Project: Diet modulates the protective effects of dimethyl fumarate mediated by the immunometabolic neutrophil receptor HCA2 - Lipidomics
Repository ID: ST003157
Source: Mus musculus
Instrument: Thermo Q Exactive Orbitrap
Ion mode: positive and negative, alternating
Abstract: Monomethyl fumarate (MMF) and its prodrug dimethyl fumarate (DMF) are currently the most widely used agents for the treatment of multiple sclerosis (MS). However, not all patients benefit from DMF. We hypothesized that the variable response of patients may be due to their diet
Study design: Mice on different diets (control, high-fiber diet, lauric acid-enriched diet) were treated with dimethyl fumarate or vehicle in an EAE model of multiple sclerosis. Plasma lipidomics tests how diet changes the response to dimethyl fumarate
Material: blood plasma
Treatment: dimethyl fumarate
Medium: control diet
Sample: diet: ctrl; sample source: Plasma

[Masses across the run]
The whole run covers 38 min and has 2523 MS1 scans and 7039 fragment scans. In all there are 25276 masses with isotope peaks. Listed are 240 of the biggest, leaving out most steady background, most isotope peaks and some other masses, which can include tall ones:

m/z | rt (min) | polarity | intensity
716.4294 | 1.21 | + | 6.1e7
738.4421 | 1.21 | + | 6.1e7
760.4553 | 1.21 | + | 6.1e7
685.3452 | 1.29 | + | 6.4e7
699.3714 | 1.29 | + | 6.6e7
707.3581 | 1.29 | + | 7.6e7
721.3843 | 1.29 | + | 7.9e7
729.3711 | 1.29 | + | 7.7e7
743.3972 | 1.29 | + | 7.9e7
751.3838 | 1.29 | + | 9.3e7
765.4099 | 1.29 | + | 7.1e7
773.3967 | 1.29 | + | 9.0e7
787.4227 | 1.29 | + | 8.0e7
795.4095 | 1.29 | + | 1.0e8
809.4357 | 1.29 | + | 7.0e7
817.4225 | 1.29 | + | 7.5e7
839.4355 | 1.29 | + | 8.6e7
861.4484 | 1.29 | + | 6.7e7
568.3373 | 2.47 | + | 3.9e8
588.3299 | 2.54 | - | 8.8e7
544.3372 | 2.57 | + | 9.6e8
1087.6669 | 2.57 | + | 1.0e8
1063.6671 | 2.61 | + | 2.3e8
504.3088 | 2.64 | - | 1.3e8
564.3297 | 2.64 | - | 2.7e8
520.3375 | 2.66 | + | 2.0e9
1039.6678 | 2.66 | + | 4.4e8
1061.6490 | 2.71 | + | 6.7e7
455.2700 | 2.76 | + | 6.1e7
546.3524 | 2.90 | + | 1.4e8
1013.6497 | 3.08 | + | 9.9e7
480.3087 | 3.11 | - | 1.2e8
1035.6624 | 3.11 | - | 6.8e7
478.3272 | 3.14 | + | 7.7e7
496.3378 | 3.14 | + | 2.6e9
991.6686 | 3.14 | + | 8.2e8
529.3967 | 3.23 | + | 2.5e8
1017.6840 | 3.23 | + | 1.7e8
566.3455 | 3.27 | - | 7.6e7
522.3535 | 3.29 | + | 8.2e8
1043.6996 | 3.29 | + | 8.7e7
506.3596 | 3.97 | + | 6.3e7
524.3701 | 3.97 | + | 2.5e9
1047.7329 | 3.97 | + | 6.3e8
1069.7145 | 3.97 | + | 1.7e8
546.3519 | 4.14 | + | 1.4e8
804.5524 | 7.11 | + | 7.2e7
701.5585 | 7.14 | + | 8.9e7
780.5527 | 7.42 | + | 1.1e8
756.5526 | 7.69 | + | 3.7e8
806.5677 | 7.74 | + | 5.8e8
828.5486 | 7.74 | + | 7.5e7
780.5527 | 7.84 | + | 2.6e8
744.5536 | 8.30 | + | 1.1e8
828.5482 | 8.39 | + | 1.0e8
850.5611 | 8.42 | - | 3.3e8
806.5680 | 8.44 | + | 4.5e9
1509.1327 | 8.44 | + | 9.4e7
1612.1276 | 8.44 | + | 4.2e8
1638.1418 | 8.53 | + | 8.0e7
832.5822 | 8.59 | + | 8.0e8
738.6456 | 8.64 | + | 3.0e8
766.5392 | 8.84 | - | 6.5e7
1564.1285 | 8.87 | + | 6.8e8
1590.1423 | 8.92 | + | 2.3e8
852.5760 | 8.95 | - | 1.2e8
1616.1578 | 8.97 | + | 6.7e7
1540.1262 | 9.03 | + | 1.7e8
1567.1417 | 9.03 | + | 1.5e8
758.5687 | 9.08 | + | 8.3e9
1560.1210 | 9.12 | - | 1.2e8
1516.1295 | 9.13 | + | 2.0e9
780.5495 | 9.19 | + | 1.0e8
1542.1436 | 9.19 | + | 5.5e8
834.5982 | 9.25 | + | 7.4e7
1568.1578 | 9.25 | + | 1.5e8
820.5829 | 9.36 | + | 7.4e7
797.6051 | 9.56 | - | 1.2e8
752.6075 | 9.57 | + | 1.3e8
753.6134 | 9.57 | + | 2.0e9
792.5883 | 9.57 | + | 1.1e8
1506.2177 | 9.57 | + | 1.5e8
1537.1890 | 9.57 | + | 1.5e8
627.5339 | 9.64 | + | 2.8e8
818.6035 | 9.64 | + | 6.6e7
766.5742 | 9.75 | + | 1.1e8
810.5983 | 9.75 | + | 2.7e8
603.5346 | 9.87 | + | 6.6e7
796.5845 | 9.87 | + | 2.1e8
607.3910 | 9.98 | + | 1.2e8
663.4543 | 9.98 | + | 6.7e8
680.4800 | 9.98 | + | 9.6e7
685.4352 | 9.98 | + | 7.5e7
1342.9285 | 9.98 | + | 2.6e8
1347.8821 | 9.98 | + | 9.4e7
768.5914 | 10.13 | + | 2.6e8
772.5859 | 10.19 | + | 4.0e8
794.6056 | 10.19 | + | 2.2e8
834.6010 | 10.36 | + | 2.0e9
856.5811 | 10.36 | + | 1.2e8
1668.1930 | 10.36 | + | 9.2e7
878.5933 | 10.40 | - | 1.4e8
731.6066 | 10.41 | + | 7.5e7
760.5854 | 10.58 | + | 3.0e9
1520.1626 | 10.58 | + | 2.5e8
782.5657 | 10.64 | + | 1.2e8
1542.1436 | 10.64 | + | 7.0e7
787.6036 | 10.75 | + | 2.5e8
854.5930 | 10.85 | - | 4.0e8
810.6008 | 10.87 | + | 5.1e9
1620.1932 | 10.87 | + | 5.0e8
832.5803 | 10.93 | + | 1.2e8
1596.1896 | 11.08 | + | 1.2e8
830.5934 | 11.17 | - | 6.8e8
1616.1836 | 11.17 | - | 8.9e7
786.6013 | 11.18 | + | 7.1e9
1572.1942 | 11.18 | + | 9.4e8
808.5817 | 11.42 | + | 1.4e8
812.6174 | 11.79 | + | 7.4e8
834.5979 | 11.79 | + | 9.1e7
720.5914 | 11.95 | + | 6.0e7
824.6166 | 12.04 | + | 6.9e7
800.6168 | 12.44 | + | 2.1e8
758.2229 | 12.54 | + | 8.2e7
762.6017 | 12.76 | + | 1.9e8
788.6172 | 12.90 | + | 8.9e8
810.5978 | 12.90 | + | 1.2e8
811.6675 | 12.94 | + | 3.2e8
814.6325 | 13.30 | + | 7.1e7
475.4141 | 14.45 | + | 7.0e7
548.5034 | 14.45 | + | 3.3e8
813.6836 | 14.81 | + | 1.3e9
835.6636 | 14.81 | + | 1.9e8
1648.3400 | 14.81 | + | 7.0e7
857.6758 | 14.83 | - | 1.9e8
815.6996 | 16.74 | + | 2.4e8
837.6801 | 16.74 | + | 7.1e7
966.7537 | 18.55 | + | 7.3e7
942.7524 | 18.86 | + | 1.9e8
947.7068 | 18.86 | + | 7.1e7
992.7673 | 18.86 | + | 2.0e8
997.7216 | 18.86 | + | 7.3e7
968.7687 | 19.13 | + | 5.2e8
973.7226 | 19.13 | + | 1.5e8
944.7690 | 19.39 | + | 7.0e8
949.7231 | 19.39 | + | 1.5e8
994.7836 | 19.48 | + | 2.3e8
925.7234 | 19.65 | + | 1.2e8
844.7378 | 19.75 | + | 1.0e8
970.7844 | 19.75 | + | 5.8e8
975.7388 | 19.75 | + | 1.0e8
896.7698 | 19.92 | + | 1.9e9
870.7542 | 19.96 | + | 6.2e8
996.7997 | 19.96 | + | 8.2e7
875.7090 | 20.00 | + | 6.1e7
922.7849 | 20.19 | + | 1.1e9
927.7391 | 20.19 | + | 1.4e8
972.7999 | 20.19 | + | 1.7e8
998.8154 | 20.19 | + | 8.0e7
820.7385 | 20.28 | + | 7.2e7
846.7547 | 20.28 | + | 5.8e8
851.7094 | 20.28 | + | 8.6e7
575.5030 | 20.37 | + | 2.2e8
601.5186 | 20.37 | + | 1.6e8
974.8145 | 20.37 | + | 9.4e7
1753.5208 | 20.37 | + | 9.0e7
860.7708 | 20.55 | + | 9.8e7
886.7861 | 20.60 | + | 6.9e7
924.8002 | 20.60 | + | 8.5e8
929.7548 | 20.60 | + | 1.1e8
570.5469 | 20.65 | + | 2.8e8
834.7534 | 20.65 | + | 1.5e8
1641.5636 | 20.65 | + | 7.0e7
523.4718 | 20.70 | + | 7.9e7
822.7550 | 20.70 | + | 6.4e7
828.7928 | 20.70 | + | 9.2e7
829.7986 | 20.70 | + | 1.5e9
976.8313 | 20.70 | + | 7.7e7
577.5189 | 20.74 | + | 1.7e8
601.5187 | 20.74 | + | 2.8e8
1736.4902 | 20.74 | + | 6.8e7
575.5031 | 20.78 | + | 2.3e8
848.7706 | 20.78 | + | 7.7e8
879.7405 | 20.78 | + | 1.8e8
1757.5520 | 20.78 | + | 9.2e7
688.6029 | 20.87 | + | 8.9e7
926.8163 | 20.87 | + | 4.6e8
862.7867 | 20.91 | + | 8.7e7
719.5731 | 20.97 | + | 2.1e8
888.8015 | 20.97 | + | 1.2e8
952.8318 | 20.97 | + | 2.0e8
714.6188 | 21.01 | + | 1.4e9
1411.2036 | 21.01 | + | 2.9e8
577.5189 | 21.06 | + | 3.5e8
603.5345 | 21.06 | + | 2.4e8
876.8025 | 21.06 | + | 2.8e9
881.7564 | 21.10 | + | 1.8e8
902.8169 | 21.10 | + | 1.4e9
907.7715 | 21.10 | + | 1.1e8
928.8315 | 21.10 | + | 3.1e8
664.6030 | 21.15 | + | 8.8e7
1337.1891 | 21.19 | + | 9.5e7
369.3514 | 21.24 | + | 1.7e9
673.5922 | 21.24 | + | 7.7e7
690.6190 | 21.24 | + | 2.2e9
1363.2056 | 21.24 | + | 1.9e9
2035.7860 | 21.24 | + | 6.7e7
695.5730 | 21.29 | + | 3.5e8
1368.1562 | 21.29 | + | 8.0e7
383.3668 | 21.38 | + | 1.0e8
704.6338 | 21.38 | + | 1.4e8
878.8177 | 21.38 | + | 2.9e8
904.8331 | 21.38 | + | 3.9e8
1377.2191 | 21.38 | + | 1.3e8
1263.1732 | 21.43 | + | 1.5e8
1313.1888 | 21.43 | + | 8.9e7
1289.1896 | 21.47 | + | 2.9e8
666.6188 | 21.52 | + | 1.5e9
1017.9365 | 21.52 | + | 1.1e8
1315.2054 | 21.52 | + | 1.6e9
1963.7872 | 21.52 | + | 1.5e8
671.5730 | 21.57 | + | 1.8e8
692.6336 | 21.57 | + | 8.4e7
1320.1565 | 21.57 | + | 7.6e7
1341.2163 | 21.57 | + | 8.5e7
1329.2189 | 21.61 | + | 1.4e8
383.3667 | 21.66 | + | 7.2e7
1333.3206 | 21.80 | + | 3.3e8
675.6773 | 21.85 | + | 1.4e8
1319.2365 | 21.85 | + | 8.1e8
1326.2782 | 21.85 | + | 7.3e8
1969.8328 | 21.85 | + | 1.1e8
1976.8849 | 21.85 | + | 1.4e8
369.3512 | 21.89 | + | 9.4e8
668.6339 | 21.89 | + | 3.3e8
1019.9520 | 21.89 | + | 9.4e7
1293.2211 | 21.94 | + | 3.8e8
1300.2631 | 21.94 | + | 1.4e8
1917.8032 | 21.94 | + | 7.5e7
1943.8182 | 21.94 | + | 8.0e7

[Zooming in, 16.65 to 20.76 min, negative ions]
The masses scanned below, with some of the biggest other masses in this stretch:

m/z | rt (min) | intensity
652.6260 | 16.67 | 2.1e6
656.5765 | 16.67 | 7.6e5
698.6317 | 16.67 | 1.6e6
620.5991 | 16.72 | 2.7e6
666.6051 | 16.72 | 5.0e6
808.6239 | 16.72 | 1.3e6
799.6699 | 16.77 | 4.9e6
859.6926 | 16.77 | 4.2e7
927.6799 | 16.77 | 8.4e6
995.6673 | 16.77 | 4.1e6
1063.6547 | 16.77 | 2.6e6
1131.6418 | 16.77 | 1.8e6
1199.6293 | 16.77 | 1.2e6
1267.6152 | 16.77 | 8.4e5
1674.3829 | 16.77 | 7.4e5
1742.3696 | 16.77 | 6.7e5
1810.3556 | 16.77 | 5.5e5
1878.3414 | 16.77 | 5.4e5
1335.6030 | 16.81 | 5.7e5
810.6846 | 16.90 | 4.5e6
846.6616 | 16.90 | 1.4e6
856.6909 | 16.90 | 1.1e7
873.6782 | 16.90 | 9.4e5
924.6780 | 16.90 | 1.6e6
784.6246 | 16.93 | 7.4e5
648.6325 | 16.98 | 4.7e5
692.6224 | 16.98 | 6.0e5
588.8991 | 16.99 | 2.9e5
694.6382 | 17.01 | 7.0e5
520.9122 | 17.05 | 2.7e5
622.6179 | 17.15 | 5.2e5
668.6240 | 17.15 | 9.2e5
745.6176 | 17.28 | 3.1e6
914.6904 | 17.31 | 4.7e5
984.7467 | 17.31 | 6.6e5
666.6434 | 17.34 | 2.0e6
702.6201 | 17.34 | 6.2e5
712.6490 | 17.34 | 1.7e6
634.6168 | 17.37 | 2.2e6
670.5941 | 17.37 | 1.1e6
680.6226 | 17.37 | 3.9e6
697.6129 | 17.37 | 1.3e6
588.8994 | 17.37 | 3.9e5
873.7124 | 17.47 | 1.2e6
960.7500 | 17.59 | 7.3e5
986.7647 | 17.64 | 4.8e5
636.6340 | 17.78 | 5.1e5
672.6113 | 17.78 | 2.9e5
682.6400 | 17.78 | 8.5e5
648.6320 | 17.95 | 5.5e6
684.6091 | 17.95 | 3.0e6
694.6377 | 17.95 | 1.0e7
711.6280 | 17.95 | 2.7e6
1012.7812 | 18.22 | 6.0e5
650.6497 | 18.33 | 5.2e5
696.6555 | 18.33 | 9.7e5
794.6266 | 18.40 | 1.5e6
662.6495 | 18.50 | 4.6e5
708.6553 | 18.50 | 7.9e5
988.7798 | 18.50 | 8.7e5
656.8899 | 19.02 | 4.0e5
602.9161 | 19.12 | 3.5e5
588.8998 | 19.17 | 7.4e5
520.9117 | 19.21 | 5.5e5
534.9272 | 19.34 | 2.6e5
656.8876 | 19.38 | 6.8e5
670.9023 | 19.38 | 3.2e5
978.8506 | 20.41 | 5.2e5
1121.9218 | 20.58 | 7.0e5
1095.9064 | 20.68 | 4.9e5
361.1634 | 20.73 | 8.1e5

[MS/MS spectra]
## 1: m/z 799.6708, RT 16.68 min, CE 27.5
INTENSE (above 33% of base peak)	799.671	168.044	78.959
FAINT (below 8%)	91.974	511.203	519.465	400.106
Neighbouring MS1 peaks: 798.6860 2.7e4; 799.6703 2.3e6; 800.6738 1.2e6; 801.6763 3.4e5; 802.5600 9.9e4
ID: Likely formula C46H93N2O6P ([M-H]-, ion C46H92N2O6P-). Estimated probability 0.83. Likely class: Sphingolipids.
Peaks: 78.959 O3P-; 168.044 C4H11NO4P-; 799.671 precursor

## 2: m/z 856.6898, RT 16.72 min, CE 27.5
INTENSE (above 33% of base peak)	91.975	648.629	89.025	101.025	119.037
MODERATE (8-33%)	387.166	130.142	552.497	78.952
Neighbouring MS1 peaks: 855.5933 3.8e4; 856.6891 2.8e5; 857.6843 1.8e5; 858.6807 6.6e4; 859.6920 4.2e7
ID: Tentative composition C49H94NO10-. Estimated probability 0.72.
Peaks: 89.025 C3H5O3-; 101.025 C4H5O3-; 387.166 C18H27O9-; 648.629 C42H82NO3-

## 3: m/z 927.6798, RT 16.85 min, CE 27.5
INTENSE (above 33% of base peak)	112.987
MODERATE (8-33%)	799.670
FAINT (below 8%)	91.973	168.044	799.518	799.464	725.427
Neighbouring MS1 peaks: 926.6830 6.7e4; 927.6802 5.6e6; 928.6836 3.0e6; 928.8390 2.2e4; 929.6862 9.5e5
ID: Composition C49H97N2NaO10P-; not identified further. Another ion of the same compound would help confirm this.

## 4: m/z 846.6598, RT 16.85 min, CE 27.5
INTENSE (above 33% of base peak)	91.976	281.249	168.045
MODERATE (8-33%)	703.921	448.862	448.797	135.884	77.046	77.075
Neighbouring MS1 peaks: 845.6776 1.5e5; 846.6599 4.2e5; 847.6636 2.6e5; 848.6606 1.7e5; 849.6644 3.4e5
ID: Comes out with scan 2, and the two masses fit one molecule, C48H93NO8, as [M+HCOO]- there and [M+Cl]- here. Going by this scan only: A weak lead: PC O-37:1, C45H90NO7P, [M+CH3COO]-. Estimated probability 0.55.
Peaks: 168.045 C4H11NO4P-; 281.249 C18H33O2-

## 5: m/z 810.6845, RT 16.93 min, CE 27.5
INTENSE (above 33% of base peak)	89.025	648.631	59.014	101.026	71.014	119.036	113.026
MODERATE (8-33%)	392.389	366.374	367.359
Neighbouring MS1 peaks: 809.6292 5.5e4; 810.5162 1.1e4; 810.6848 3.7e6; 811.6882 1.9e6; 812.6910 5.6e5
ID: This mass peaks at the same time as that of scan 2, and together they fit one molecule, C48H93NO8, as [M+HCOO]- there and [M-H]- here. The ion is then C48H92NO8-.
Peaks: 59.014 C2H3O2-; 71.014 C3H3O2-; 89.025 C3H5O3-; 101.026 C4H5O3-; 119.036 C4H7O4-; 366.374 C24H48NO-; 367.359 C24H47O2-; 392.389 C26H50NO-; 648.631 C42H82NO3- (loss of C6H10O5)

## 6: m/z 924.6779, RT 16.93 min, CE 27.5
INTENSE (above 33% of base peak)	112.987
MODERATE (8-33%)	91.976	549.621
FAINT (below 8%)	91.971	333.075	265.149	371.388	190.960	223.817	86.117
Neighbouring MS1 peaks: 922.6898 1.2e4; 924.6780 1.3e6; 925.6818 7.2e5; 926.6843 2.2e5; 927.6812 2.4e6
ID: Appears at about the same time as scan 5, and together they fit one molecule, C48H93NO8, as [M-H]- there and [M+CF3COO]- here. The ion is then C50H93F3NO10-.

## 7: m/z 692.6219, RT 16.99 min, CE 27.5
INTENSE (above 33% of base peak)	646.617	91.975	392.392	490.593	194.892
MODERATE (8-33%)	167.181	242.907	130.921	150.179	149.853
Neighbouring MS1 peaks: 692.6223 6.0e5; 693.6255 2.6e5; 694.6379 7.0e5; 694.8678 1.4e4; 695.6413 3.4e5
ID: Tentative composition C43H82NO5-. Estimated probability 0.84.
Peaks: 167.181 C12H23-; 392.392 C26H50NO-; 646.617 C42H80NO3- (loss of CH2O2)

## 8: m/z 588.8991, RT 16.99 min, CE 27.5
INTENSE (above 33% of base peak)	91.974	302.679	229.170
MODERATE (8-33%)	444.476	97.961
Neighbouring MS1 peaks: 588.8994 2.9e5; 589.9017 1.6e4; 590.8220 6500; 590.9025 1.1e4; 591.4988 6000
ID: Likely inorganic or metal-containing ion. Estimated probability 0.65.

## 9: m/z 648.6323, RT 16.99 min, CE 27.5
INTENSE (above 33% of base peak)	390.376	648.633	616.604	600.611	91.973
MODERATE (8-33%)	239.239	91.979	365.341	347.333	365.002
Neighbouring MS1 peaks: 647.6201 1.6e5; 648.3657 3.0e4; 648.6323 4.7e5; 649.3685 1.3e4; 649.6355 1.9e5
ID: A weak lead: Cer 42:1;O2, C42H83NO3, [M-H]-. Estimated probability 0.50.
Peaks: 239.239 C16H31O-; 347.333 C24H43O-; 365.341 C24H45O2-; 390.376 C26H48NO-; 600.611 C41H78NO- (loss of CH4O2); 616.604 C41H78NO2- (loss of CH4O); 648.633 precursor

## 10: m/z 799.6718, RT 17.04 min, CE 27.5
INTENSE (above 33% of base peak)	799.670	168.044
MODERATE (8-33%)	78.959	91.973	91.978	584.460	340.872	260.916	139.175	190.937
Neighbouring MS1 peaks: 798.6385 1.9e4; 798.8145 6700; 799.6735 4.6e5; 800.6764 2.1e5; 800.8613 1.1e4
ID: Likely formula C46H93N2O6P ([M-H]-, ion C46H92N2O6P-). A better scan would help confirm this. Estimated probability 0.78.
Peaks: 78.959 O3P-; 168.044 C4H11NO4P-; 799.670 precursor

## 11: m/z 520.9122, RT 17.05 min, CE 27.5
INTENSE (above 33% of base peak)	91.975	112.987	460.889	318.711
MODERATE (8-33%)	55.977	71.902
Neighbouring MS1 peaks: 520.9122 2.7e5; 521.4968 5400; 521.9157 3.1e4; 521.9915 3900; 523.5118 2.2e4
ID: Likely inorganic or metal-containing ion. Estimated probability 0.65.

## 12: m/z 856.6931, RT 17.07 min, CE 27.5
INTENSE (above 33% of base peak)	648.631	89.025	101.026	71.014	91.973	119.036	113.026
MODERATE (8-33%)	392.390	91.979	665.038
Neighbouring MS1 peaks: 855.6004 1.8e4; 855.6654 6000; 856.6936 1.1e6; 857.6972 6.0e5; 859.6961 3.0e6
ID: Comes out with scan 5, and the two masses fit one molecule, C48H93NO8, as [M-H]- there and [M+HCOO]- here. The ion is then C49H94NO10-.
Peaks: 71.014 C3H3O2-; 89.025 C3H5O3-; 101.026 C4H5O3-; 119.036 C4H7O4-; 392.390 C26H50NO-; 648.631 C42H82NO3-

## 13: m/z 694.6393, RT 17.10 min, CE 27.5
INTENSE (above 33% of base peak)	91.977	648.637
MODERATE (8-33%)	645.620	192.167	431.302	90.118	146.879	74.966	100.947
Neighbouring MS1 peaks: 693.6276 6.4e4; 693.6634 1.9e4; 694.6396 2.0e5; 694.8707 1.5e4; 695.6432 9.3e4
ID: Comes out with scan 9, and the two masses fit one molecule, C42H83NO3, as [M-H]- there and [M+HCOO]- here. Going by this scan only: Likely inorganic or metal-containing ion. Estimated probability 0.65.

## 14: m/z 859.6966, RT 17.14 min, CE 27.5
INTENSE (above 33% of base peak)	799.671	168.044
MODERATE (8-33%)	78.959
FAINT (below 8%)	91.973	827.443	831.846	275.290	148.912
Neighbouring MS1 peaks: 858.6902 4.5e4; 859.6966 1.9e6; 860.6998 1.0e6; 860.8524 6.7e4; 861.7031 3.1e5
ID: Likely formula C47H95N2O6P ([M+HCOO]-, ion C48H96N2O8P-). Estimated probability 0.89.
Peaks: 78.959 O3P-; 168.044 C4H11NO4P-; 799.671 C46H92N2O6P- (loss of C2H4O2)

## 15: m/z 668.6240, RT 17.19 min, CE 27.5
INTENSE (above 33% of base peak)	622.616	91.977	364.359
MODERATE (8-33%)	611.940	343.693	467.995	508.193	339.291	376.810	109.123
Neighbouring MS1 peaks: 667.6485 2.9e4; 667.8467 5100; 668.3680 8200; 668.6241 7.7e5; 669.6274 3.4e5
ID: Composition C41H82NO5-; not identified further. A better scan would help confirm this. Some main peaks are unassigned, so the spectrum may be mixed.

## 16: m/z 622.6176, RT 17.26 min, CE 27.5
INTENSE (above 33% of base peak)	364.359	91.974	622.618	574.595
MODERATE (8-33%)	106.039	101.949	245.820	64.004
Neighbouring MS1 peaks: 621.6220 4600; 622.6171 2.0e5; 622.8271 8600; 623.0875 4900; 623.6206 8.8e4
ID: Appears at about the same time as scan 15, which has this ion among its fragments, so it may be a piece broken off in the ion source. Without that clue: Composition C40H80NO3-; not identified further. A better scan would help confirm this.

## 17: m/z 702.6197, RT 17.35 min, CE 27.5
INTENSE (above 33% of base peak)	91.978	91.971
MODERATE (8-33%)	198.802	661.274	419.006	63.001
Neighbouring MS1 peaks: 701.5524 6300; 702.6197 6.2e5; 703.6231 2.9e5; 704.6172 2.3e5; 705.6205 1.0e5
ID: Composition C42H85ClNO4-; not identified further. Another ion of the same compound would help confirm this. Some main peaks are unassigned, so the spectrum may be mixed.

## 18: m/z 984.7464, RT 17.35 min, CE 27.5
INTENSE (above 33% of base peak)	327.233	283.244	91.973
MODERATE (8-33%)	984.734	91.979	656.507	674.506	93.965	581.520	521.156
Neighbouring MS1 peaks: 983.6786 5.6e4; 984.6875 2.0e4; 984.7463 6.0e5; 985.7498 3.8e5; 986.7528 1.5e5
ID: Tentative composition C59H103NO8P-. A better scan would help confirm this. Estimated probability 0.82.
Peaks: 283.244 C21H31-; 656.507 C37H71NO6P-

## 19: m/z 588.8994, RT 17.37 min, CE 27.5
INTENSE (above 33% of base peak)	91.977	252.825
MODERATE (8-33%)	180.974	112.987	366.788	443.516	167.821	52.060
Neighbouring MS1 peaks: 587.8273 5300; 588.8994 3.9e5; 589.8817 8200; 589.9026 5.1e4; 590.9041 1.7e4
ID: Likely inorganic or metal-containing ion. Estimated probability 0.65.

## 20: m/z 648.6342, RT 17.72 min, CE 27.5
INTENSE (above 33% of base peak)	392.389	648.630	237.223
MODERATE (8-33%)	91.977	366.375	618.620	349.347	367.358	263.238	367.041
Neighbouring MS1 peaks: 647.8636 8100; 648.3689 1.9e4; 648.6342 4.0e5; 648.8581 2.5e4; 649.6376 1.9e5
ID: A weak lead: Cer 42:1;O2, C42H83NO3, [M-H]-. Estimated probability 0.56.
Peaks: 237.223 C16H29O-; 263.238 C18H31O-; 349.347 C24H45O-; 366.375 C24H48NO-; 367.358 C24H47O2-; 392.389 C26H50NO-; 618.620 C41H80NO2- (loss of CH2O); 648.630 precursor

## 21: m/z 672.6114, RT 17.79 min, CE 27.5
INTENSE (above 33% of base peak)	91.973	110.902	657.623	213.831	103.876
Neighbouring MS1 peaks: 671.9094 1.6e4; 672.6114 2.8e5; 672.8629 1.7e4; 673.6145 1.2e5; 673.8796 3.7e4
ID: Likely inorganic or metal-containing ion. Estimated probability 0.65.

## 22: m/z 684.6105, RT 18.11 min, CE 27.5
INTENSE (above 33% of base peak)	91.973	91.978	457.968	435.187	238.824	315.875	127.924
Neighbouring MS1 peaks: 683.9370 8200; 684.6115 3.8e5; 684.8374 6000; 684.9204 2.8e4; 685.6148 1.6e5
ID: This mass peaks at the same time as that of scan 20, and together they fit one molecule, C42H83NO3, as [M-H]- there and [M+Cl]- here. From this scan alone: Likely inorganic or metal-containing ion. Estimated probability 0.65.

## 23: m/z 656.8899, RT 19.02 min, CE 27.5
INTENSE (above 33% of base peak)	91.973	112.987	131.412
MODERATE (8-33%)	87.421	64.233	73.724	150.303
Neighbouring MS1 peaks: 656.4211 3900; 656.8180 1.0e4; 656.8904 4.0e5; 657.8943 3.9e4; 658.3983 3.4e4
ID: Likely inorganic or metal-containing ion. A better scan would help confirm this. Estimated probability 0.78.

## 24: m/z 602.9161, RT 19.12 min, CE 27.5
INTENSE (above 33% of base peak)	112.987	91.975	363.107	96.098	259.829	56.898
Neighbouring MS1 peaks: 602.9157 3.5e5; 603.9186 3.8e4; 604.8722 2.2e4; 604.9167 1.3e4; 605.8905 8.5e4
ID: Likely inorganic or metal-containing ion. Estimated probability 0.65.

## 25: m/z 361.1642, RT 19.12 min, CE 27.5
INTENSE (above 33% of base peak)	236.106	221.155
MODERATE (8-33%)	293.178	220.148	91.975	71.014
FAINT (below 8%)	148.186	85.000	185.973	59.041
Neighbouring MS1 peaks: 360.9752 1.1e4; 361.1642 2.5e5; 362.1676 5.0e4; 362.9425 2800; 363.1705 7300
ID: Candidate ion formulas, none certain: C20H25O6- 0.72. Top candidate: [M-H]- of C20H26O6. Under C20H25O6-: assigned ions: 221.155 C14H21O2-, 71.014 C3H3O2-. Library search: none.

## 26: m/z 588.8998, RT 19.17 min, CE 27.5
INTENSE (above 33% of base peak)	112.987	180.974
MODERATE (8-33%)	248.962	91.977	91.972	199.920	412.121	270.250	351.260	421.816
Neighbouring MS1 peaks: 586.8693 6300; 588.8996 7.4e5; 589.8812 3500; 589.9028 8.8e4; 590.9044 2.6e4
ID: Likely inorganic or metal-containing ion. Estimated probability 0.80.

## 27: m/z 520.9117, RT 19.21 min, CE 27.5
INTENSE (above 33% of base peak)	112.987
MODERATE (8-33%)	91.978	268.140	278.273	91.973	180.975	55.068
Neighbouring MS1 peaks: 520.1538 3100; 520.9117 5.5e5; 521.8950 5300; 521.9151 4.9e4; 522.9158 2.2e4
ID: Likely inorganic or metal-containing ion. Estimated probability 0.80.

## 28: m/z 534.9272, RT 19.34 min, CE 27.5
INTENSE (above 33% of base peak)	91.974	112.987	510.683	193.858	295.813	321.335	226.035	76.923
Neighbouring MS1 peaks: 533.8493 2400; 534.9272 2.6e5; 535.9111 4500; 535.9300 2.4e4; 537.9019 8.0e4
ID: Likely inorganic or metal-containing ion. Estimated probability 0.65.

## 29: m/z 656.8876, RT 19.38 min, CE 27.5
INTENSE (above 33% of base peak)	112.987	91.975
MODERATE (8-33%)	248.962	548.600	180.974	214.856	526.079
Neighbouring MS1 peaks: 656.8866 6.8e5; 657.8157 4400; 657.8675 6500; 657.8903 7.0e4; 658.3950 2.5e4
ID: Likely inorganic or metal-containing ion. Estimated probability 0.80.

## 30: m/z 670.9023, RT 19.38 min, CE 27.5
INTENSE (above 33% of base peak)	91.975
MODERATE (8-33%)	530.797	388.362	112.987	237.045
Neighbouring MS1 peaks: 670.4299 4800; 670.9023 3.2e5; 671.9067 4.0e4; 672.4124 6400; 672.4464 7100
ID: Likely inorganic or metal-containing ion. Estimated probability 0.65.

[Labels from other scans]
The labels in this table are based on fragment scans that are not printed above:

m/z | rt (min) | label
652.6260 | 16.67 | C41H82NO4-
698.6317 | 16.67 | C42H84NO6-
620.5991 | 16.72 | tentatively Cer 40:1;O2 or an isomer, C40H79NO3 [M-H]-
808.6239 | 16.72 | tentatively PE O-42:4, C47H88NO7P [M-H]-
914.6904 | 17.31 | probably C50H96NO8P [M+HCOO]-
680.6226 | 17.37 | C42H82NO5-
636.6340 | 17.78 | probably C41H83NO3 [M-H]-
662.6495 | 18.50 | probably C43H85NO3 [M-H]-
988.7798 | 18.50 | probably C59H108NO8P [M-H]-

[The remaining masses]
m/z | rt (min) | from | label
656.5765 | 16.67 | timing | probably [M+Cl]- of the molecule that gives 620.5991 (tentatively Cer 40:1;O2 or an isomer)
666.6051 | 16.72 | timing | probably [M+HCOO]- of the molecule that gives 620.5991 (tentatively Cer 40:1;O2 or an isomer)
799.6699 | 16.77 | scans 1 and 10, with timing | C46H92N2O6P-, probably an in-source fragment of the molecule that gives 859.6926 (C47H95N2O6P)
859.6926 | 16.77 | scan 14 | probably C47H95N2O6P [M+HCOO]-
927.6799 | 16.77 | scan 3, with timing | probably [M+HCOO+HCOONa]- of the molecule that gives 859.6926 (C47H95N2O6P)
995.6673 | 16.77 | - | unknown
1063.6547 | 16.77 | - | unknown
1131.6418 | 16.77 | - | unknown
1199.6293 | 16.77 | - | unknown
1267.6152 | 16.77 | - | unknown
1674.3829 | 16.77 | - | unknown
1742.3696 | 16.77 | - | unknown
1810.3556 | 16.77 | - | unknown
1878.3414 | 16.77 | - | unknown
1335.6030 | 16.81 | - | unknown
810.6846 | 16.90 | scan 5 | probably C48H93NO8 [M-H]-
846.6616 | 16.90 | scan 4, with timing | tentatively PC O-37:1, C45H90NO7P [M+CH3COO]-, though it may just be [M+Cl]- of the molecule that gives 810.6846 (C48H93NO8)
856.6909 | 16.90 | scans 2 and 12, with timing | probably [M+HCOO]- of the molecule that gives 810.6846 (C48H93NO8)
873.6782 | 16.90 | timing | probably [M+NO3]- of the molecule that gives 810.6846 (C48H93NO8)
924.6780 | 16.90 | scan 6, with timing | probably [M+CF3COO]- of the molecule that gives 810.6846 (C48H93NO8)
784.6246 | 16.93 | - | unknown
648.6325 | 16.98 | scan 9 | tentatively Cer 42:1;O2, C42H83NO3 [M-H]-
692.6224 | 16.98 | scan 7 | tentatively C43H82NO5-
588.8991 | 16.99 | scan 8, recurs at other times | probably an inorganic or metal-containing ion (perhaps background, or a peak's tail)
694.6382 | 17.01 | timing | probably [M+HCOO]- of the molecule that gives 648.6325 (tentatively Cer 42:1;O2)
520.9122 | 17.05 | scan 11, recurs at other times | probably an inorganic or metal-containing ion (perhaps background, or a peak's tail)
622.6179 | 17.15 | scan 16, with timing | C40H80NO3-, probably an in-source fragment of the molecule that gives 668.6240 (C41H82NO5-)
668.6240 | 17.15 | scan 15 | probably C41H82NO5- (the spectrum may be mixed)
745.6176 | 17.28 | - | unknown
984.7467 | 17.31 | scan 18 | tentatively C59H103NO8P-
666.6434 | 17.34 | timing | probably [M-H]- of the molecule that gives 702.6201 (C42H85NO4)
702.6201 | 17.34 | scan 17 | probably C42H85ClNO4- (the spectrum may be mixed), which with 666.6434 and 712.6490 fits [M+Cl]- of C42H85NO4
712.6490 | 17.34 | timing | probably [M+HCOO]- of the molecule that gives 702.6201 (C42H85NO4)
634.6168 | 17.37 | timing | probably [M-H]- of the molecule that gives 680.6226 (C41H81NO3)
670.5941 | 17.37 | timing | probably [M+Cl]- of the molecule that gives 680.6226 (C41H81NO3)
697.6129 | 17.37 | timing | probably [M+NO3]- of the molecule that gives 680.6226 (C41H81NO3)
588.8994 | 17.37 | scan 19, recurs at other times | probably an inorganic or metal-containing ion (perhaps background, or a peak's tail)
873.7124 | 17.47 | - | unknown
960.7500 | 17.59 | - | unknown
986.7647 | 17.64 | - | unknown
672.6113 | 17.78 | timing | probably [M+Cl]- of the molecule that gives 636.6340 (C41H83NO3)
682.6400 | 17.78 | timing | probably [M+HCOO]- of the molecule that gives 636.6340 (C41H83NO3)
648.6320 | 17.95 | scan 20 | tentatively Cer 42:1;O2, C42H83NO3 [M-H]-
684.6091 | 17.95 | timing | probably [M+Cl]- of the molecule that gives 648.6320 (tentatively Cer 42:1;O2)
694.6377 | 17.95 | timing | probably [M+HCOO]- of the molecule that gives 648.6320 (tentatively Cer 42:1;O2)
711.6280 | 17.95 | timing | probably [M+NO3]- of the molecule that gives 648.6320 (tentatively Cer 42:1;O2)
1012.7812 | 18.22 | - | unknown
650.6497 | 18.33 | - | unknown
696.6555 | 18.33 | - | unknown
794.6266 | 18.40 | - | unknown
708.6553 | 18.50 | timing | probably [M+HCOO]- of the molecule that gives 662.6495 (C43H85NO3)
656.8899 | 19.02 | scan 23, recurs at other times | probably an inorganic or metal-containing ion (perhaps background, or a peak's tail)
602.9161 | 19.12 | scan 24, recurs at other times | probably an inorganic or metal-containing ion (perhaps background, or a peak's tail)
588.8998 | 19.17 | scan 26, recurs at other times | probably an inorganic or metal-containing ion (perhaps background, or a peak's tail)
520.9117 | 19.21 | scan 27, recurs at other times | probably an inorganic or metal-containing ion (perhaps background, or a peak's tail)
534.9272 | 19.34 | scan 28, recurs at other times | probably an inorganic or metal-containing ion (perhaps background, or a peak's tail)
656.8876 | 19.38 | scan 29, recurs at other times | probably an inorganic or metal-containing ion (perhaps background, or a peak's tail)
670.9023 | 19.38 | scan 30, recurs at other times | probably an inorganic or metal-containing ion (perhaps background, or a peak's tail)
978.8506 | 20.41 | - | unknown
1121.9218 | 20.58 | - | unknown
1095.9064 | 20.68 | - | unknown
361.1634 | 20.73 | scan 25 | unknown

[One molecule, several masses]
- At 16.72 min, 3 masses probably come from one molecule, tentatively Cer 40:1;O2 or an isomer (C40H79NO3): 620.5991 [M-H]-, 666.6051 [M+HCOO]- and 656.5765 [M+Cl]-.
- At 16.77 min, 3 masses probably come from one molecule, C47H95N2O6P: 859.6926 [M+HCOO]-, 927.6799 [M+HCOO+HCOONa]- and 799.6699 fragment.
- At 16.90 min, 4 masses probably come from one molecule, C48H93NO8: 810.6846 [M-H]-, 856.6909 [M+HCOO]-, 873.6782 [M+NO3]- and 924.6780 [M+CF3COO]-.
- At 16.98 min, 2 masses probably come from one molecule, tentatively Cer 42:1;O2 (C42H83NO3): 648.6325 [M-H]- and 694.6382 [M+HCOO]-.
- At 17.34 min, 3 masses probably come from one molecule, C42H85NO4: 702.6201 [M+Cl]-, 666.6434 [M-H]- and 712.6490 [M+HCOO]-.
- At 17.37 min, 4 masses probably come from one molecule, C41H81NO3: 680.6226 [M+HCOO]-, 634.6168 [M-H]-, 670.5941 [M+Cl]- and 697.6129 [M+NO3]-.
- At 17.78 min, 3 masses probably come from one molecule, C41H83NO3: 636.6340 [M-H]-, 682.6400 [M+HCOO]- and 672.6113 [M+Cl]-.
- At 17.95 min, 4 masses probably come from one molecule, tentatively Cer 42:1;O2 (C42H83NO3): 648.6320 [M-H]-, 694.6377 [M+HCOO]-, 684.6091 [M+Cl]- and 711.6280 [M+NO3]-.
- At 18.50 min, 2 masses probably come from one molecule, C43H85NO3: 662.6495 [M-H]- and 708.6553 [M+HCOO]-.